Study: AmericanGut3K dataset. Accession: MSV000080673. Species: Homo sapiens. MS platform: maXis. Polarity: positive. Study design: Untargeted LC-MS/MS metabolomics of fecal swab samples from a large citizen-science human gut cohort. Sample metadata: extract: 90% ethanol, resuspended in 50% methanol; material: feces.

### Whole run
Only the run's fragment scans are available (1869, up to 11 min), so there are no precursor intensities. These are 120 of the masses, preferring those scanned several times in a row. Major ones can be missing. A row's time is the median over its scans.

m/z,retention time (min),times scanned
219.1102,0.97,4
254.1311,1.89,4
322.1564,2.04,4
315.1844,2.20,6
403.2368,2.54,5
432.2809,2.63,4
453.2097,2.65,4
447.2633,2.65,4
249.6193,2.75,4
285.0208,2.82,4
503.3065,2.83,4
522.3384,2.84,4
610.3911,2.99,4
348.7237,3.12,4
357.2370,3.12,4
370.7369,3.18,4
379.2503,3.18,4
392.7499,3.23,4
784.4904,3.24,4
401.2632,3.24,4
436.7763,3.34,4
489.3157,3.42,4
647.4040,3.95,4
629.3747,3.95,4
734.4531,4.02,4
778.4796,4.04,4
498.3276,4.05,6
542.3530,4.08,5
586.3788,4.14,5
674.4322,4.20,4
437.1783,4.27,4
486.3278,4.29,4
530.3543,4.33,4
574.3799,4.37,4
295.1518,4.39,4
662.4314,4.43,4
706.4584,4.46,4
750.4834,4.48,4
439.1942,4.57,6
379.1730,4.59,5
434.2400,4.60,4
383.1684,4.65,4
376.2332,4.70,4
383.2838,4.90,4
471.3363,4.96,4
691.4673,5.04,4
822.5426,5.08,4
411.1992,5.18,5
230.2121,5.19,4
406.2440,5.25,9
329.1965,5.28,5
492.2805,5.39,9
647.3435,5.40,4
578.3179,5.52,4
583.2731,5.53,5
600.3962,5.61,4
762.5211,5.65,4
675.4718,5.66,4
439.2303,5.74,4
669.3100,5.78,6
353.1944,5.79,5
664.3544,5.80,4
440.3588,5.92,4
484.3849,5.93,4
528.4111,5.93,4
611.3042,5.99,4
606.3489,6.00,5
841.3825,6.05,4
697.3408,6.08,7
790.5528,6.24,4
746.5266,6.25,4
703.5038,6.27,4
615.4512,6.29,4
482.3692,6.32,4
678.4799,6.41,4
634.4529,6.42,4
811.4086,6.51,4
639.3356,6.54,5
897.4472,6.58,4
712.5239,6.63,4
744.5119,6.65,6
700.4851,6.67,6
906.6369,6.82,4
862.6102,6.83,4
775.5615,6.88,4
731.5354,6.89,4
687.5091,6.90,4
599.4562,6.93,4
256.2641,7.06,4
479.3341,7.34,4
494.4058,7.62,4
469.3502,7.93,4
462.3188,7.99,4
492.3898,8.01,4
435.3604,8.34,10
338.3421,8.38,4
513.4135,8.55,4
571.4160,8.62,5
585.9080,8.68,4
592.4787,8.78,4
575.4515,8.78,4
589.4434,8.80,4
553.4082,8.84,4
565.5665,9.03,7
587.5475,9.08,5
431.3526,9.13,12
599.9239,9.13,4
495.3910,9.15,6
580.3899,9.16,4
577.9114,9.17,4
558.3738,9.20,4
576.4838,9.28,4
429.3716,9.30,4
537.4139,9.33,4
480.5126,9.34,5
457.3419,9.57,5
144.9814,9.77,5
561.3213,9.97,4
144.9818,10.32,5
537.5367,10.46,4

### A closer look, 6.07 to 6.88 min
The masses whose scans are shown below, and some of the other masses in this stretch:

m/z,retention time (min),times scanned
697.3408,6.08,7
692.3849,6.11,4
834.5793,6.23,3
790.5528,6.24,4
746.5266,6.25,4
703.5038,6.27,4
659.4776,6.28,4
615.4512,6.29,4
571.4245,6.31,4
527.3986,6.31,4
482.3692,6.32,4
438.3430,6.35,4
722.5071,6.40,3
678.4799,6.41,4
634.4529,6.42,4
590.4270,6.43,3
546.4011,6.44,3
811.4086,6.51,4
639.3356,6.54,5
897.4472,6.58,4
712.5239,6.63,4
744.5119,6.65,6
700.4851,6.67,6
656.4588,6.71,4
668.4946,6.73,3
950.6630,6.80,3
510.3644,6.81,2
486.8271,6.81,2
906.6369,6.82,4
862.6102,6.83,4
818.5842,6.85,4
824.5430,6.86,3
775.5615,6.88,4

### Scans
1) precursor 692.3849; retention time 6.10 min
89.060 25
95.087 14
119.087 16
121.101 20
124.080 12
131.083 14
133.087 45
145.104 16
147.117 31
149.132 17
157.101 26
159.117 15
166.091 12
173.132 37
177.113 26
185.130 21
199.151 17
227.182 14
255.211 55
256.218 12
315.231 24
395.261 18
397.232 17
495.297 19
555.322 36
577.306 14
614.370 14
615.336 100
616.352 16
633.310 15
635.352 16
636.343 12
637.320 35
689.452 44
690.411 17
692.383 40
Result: Ion formula probably C33H58NO14+. Estimated probability 0.64.
Annotated peaks:
692.383: C33H58NO14+ precursor
635.352: C30H53NO13+•
633.310: C30H49O14+
616.352: C27H54NO14+
615.336: C31H51O12+
577.306: C27H47NO12+•
395.261: C19H39O8+
315.231: C21H31O2+
256.218: C19H28+•
255.211: C19H27+
173.132: C13H17+
159.117: C12H15+
157.101: C12H13+
149.132: C11H17+
147.117: C11H15+
121.101: C9H13+
89.060: C4H9O2+

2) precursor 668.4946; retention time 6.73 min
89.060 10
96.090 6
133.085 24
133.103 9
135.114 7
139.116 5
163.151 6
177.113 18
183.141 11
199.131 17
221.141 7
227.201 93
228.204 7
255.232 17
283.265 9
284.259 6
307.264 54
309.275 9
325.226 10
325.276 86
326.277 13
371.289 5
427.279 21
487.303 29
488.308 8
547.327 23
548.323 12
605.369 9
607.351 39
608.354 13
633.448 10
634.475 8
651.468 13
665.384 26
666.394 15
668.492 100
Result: Ion formula probably C34H70NO11+. This spectrum alone may not be enough to confirm it. Estimated probability 0.62.
Annotated peaks:
668.492: C34H70NO11+ precursor
651.468: C34H67O11+
325.276: C23H35N+•
325.226: C18H31NO4+•
307.264: C20H35O2+
284.259: C17H34NO2+
255.232: C16H31O2+
227.201: C14H27O2+
89.060: C4H9O2+

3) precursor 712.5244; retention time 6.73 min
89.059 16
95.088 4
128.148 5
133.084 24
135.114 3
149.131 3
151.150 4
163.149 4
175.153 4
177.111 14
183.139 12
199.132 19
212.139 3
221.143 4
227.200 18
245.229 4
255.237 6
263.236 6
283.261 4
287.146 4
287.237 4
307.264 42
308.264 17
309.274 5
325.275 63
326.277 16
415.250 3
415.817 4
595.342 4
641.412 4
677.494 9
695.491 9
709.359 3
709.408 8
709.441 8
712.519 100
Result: Ion formula probably C36H74NO12+. Estimated probability 0.74.
Annotated peaks:
712.519: C36H74NO12+ precursor
695.491: C36H71O12+
325.275: C23H35N+•
307.264: C20H35O2+
287.237: C20H31O+
283.261: C18H35O2+
263.236: C18H31O+
227.200: C14H27O2+
199.132: C11H19O3+
149.131: C11H17+
89.059: C4H9O2+

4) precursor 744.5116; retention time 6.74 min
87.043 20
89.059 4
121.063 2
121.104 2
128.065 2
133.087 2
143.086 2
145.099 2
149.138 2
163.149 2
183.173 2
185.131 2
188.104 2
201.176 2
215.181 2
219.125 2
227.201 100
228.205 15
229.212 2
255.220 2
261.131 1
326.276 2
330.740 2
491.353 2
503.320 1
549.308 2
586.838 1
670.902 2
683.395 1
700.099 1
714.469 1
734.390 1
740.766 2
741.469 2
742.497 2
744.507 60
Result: [M+NH4]+ of C36H70O14; a weak lead is CCCCCCCCCCCC(=O)OCCOCCOCCOCCOCCOCCOCCOCCOCCOCCOCCOC(C)=O or something close to it. Estimated probability 0.69. Likely class: Fatty Acyls.
Annotated peaks:
744.507: C36H74NO14+ precursor
227.201: C14H27O2+
89.059: C4H9O2+
87.043: C4H7O2+

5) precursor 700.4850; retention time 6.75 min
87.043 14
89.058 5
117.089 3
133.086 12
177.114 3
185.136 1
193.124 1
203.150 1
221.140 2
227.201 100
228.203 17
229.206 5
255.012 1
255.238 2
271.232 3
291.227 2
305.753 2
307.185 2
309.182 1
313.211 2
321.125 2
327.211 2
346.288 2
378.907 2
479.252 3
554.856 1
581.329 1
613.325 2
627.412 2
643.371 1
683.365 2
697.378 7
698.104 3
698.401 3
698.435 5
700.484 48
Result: [M+NH4]+ of C34H66O13; probably CCCCCCCCCCCC(=O)OCCOCCOCCOCCOCCOCCOCCOCCOCCOCCOC(C)=O or a near isomer. Estimated probability 0.75. Likely class: Fatty Acyls.
Annotated peaks:
700.484: C34H70NO13+ precursor
227.201: C14H27O2+
87.043: C4H7O2+

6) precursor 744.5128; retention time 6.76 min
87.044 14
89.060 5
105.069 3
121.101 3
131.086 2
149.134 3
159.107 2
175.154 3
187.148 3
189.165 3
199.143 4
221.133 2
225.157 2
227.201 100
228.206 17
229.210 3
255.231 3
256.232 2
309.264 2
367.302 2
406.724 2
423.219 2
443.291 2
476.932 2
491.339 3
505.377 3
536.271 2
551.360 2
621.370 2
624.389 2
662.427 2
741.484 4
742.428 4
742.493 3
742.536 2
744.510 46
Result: [M+NH4]+ of C36H70O14; a weak lead is CCCCCCCCCCCC(=O)OCCOCCOCCOCCOCCOCCOCCOCCOCCOCCOCCOC(C)=O or something close to it. Estimated probability 0.66.
Annotated peaks:
744.510: C36H74NO14+ precursor
227.201: C14H27O2+
89.060: C4H9O2+
87.044: C4H7O2+

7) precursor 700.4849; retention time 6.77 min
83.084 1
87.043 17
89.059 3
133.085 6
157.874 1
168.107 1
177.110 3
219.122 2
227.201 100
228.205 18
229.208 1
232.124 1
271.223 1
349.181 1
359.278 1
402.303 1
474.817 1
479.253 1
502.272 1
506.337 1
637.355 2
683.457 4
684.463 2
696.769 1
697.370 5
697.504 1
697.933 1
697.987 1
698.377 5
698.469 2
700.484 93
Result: [M+NH4]+ of C34H66O13; a weak lead is CCCCCCCCCCCC(=O)OCCOCCOCCOCCOCCOCCOCCOCCOCCOCCOC(C)=O or something close to it. Estimated probability 0.51.
Annotated peaks:
700.484: C34H70NO13+ precursor
227.201: C14H27O2+
87.043: C4H7O2+
Ranked candidates for C34H66O13 [M+NH4]+:
0.23 CCCCCCCCCCCC(=O)OCCOCCOCCOCCOCCOCCOCCOCCOCCOCCOC(C)=O
0.23 CCCCCCCCCCCC(=O)OCCOCCOCCOCCOCCOCCOCCOCCOCCOCCC(=O)OC
0.54 none of these

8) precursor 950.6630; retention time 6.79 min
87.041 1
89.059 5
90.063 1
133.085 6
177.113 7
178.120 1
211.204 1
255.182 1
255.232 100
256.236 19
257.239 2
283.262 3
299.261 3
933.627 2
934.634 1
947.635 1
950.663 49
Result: [M+NH4]+ of C46H92O18; probably CCCCCCCCCCCCCC(=O)OCCOCCOCCOCCOCCOCCOCCOCCOCCOCCOCCOCCOCCOCCOCCOCCO or a near isomer. Estimated probability 0.73. Likely class: Fatty Acyls.
Annotated peaks:
950.663: C46H96NO18+ precursor
255.232: C16H31O2+
89.059: C4H9O2+

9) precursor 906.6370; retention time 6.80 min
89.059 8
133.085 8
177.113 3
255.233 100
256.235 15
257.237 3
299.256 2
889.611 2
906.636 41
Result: [M+NH4]+ of C44H88O17; probably CCCCCCCCCCCCCC(=O)OCCOCCOCCOCCOCCOCCOCCOCCOCCOCCOCCOCCOCCOCCOCCO or a near isomer. Estimated probability 0.78. Likely class: Fatty Acyls.
Annotated peaks:
906.636: C44H92NO17+ precursor
255.233: C16H31O2+
89.059: C4H9O2+

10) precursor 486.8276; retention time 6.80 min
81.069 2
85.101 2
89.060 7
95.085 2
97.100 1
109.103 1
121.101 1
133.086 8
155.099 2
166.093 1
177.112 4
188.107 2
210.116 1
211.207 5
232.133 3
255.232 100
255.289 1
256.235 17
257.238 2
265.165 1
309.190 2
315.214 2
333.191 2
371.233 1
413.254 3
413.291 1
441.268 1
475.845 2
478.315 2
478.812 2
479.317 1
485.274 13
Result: Small ions: 89.060 C4H9O2+.

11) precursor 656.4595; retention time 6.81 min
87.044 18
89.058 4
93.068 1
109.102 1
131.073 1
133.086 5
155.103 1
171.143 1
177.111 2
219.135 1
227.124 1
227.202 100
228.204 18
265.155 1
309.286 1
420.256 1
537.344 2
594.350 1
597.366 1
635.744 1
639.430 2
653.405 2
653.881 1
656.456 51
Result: [M+NH4]+ of C32H62O12; probably CCCCCCCCCCCC(=O)OCCOCCOCCOCCOCCOCCOCCOCCOCCOC(C)=O or a near isomer. Estimated probability 0.70. Likely class: Fatty Acyls.
Annotated peaks:
656.456: C32H66NO12+ precursor
227.202: C14H27O2+
87.044: C4H7O2+

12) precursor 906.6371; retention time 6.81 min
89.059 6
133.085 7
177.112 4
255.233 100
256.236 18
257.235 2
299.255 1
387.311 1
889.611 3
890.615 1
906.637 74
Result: [M+NH4]+ of C44H88O17; probably CCCCCCCCCCCCCC(=O)OCCOCCOCCOCCOCCOCCOCCOCCOCCOCCOCCOCCOCCOCCOCCO or a near isomer. Estimated probability 0.78. Likely class: Fatty Acyls.
Annotated peaks:
906.637: C44H92NO17+ precursor
255.233: C16H31O2+
89.059: C4H9O2+

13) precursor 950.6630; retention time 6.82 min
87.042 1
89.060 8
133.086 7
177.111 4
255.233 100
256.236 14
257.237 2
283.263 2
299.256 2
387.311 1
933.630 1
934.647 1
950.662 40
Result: [M+NH4]+ of C46H92O18; probably CCCCCCCCCCCCCC(=O)OCCOCCOCCOCCOCCOCCOCCOCCOCCOCCOCCOCCOCCOCCOCCOCCO or a near isomer. Estimated probability 0.74. Likely class: Fatty Acyls.
Annotated peaks:
950.662: C46H96NO18+ precursor
255.233: C16H31O2+
89.060: C4H9O2+

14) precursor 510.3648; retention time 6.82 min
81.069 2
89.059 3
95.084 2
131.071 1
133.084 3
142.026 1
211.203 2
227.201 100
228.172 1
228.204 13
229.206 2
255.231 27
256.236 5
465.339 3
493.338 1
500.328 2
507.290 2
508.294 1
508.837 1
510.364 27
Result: Ion formula probably C25H52NO9+. Estimated probability 0.66.
Annotated peaks:
510.364: C25H52NO9+ precursor
255.231: C16H31O2+
227.201: C14H27O2+
Ranked candidates for C25H48O9 [M+NH4]+:
0.42 CCCCCCCCCCCC(=O)OCCOCCOCCOCCOCCOCC(=O)OC
0.12 CCCCCCCCCCCC(=O)OCCOCCOCCOCCOCCOCCC(=O)O
0.46 none of these

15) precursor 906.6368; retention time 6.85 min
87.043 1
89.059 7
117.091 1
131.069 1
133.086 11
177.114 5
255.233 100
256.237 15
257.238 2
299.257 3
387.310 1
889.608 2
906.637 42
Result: [M+NH4]+ of C44H88O17; probably CCCCCCCCCCCCCC(=O)OCCOCCOCCOCCOCCOCCOCCOCCOCCOCCOCCOCCOCCOCCOCCO or a near isomer. Estimated probability 0.78. Likely class: Fatty Acyls.
Annotated peaks:
906.637: C44H92NO17+ precursor
255.233: C16H31O2+
89.059: C4H9O2+

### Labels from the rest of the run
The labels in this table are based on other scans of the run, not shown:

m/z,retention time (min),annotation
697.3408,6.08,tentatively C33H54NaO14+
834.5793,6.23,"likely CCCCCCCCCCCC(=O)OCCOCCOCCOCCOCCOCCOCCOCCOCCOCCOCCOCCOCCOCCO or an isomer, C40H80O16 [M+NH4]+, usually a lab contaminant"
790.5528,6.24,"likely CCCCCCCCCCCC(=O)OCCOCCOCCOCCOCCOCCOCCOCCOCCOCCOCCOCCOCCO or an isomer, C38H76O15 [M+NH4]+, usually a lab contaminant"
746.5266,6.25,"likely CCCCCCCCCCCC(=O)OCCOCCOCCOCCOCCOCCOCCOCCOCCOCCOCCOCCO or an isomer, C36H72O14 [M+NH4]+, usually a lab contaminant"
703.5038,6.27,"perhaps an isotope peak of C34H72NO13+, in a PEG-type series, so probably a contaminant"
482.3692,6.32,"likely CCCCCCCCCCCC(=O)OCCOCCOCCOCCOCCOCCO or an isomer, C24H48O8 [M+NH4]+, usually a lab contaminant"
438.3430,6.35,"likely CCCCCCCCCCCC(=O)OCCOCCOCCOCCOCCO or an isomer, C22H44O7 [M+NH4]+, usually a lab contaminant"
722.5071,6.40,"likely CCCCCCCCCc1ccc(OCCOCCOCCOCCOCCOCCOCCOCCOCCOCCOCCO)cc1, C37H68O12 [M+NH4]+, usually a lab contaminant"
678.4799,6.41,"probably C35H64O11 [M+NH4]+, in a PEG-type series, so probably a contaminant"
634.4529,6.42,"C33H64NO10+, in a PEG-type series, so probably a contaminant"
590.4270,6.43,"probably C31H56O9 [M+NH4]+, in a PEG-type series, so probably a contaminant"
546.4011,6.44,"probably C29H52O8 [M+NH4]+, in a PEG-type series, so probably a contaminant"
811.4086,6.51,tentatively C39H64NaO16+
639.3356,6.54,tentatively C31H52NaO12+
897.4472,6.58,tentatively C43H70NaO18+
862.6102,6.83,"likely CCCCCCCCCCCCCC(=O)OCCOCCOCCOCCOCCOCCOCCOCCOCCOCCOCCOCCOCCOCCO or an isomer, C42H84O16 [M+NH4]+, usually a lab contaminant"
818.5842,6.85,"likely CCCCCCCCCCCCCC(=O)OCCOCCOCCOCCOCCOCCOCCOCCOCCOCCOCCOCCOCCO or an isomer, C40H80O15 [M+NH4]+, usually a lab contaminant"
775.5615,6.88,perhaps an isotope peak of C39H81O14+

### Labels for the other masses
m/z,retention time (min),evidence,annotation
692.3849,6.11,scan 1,tentatively C33H58NO14+
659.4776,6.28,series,"likely an ethoxylated polymer, one of a series 44.026 Da apart in neutral mass"
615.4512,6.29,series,"likely an ethoxylated polymer, one of a series 44.026 Da apart in neutral mass"
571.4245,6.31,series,"likely an ethoxylated polymer, one of a series 44.026 Da apart in neutral mass"
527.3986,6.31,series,"likely an ethoxylated polymer, one of a series 44.026 Da apart in neutral mass"
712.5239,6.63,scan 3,tentatively C36H74NO12+
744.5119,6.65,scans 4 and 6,"tentatively CCCCCCCCCCCC(=O)OCCOCCOCCOCCOCCOCCOCCOCCOCCOCCOCCOC(C)=O or an isomer, C36H70O14 [M+NH4]+, usually a lab contaminant"
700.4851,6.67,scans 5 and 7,"likely CCCCCCCCCCCC(=O)OCCOCCOCCOCCOCCOCCOCCOCCOCCOCCOC(C)=O or an isomer, C34H66O13 [M+NH4]+, usually a lab contaminant"
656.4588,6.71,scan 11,"likely CCCCCCCCCCCC(=O)OCCOCCOCCOCCOCCOCCOCCOCCOCCOC(C)=O or an isomer, C32H62O12 [M+NH4]+, usually a lab contaminant"
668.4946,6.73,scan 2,tentatively C34H70NO11+
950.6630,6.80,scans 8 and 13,"likely CCCCCCCCCCCCCC(=O)OCCOCCOCCOCCOCCOCCOCCOCCOCCOCCOCCOCCOCCOCCOCCOCCO or an isomer, C46H92O18 [M+NH4]+, usually a lab contaminant"
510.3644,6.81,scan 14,tentatively C25H52NO9+
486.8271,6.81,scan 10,no label
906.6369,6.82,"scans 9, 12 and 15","likely CCCCCCCCCCCCCC(=O)OCCOCCOCCOCCOCCOCCOCCOCCOCCOCCOCCOCCOCCOCCOCCO or an isomer, C44H88O17 [M+NH4]+, usually a lab contaminant"
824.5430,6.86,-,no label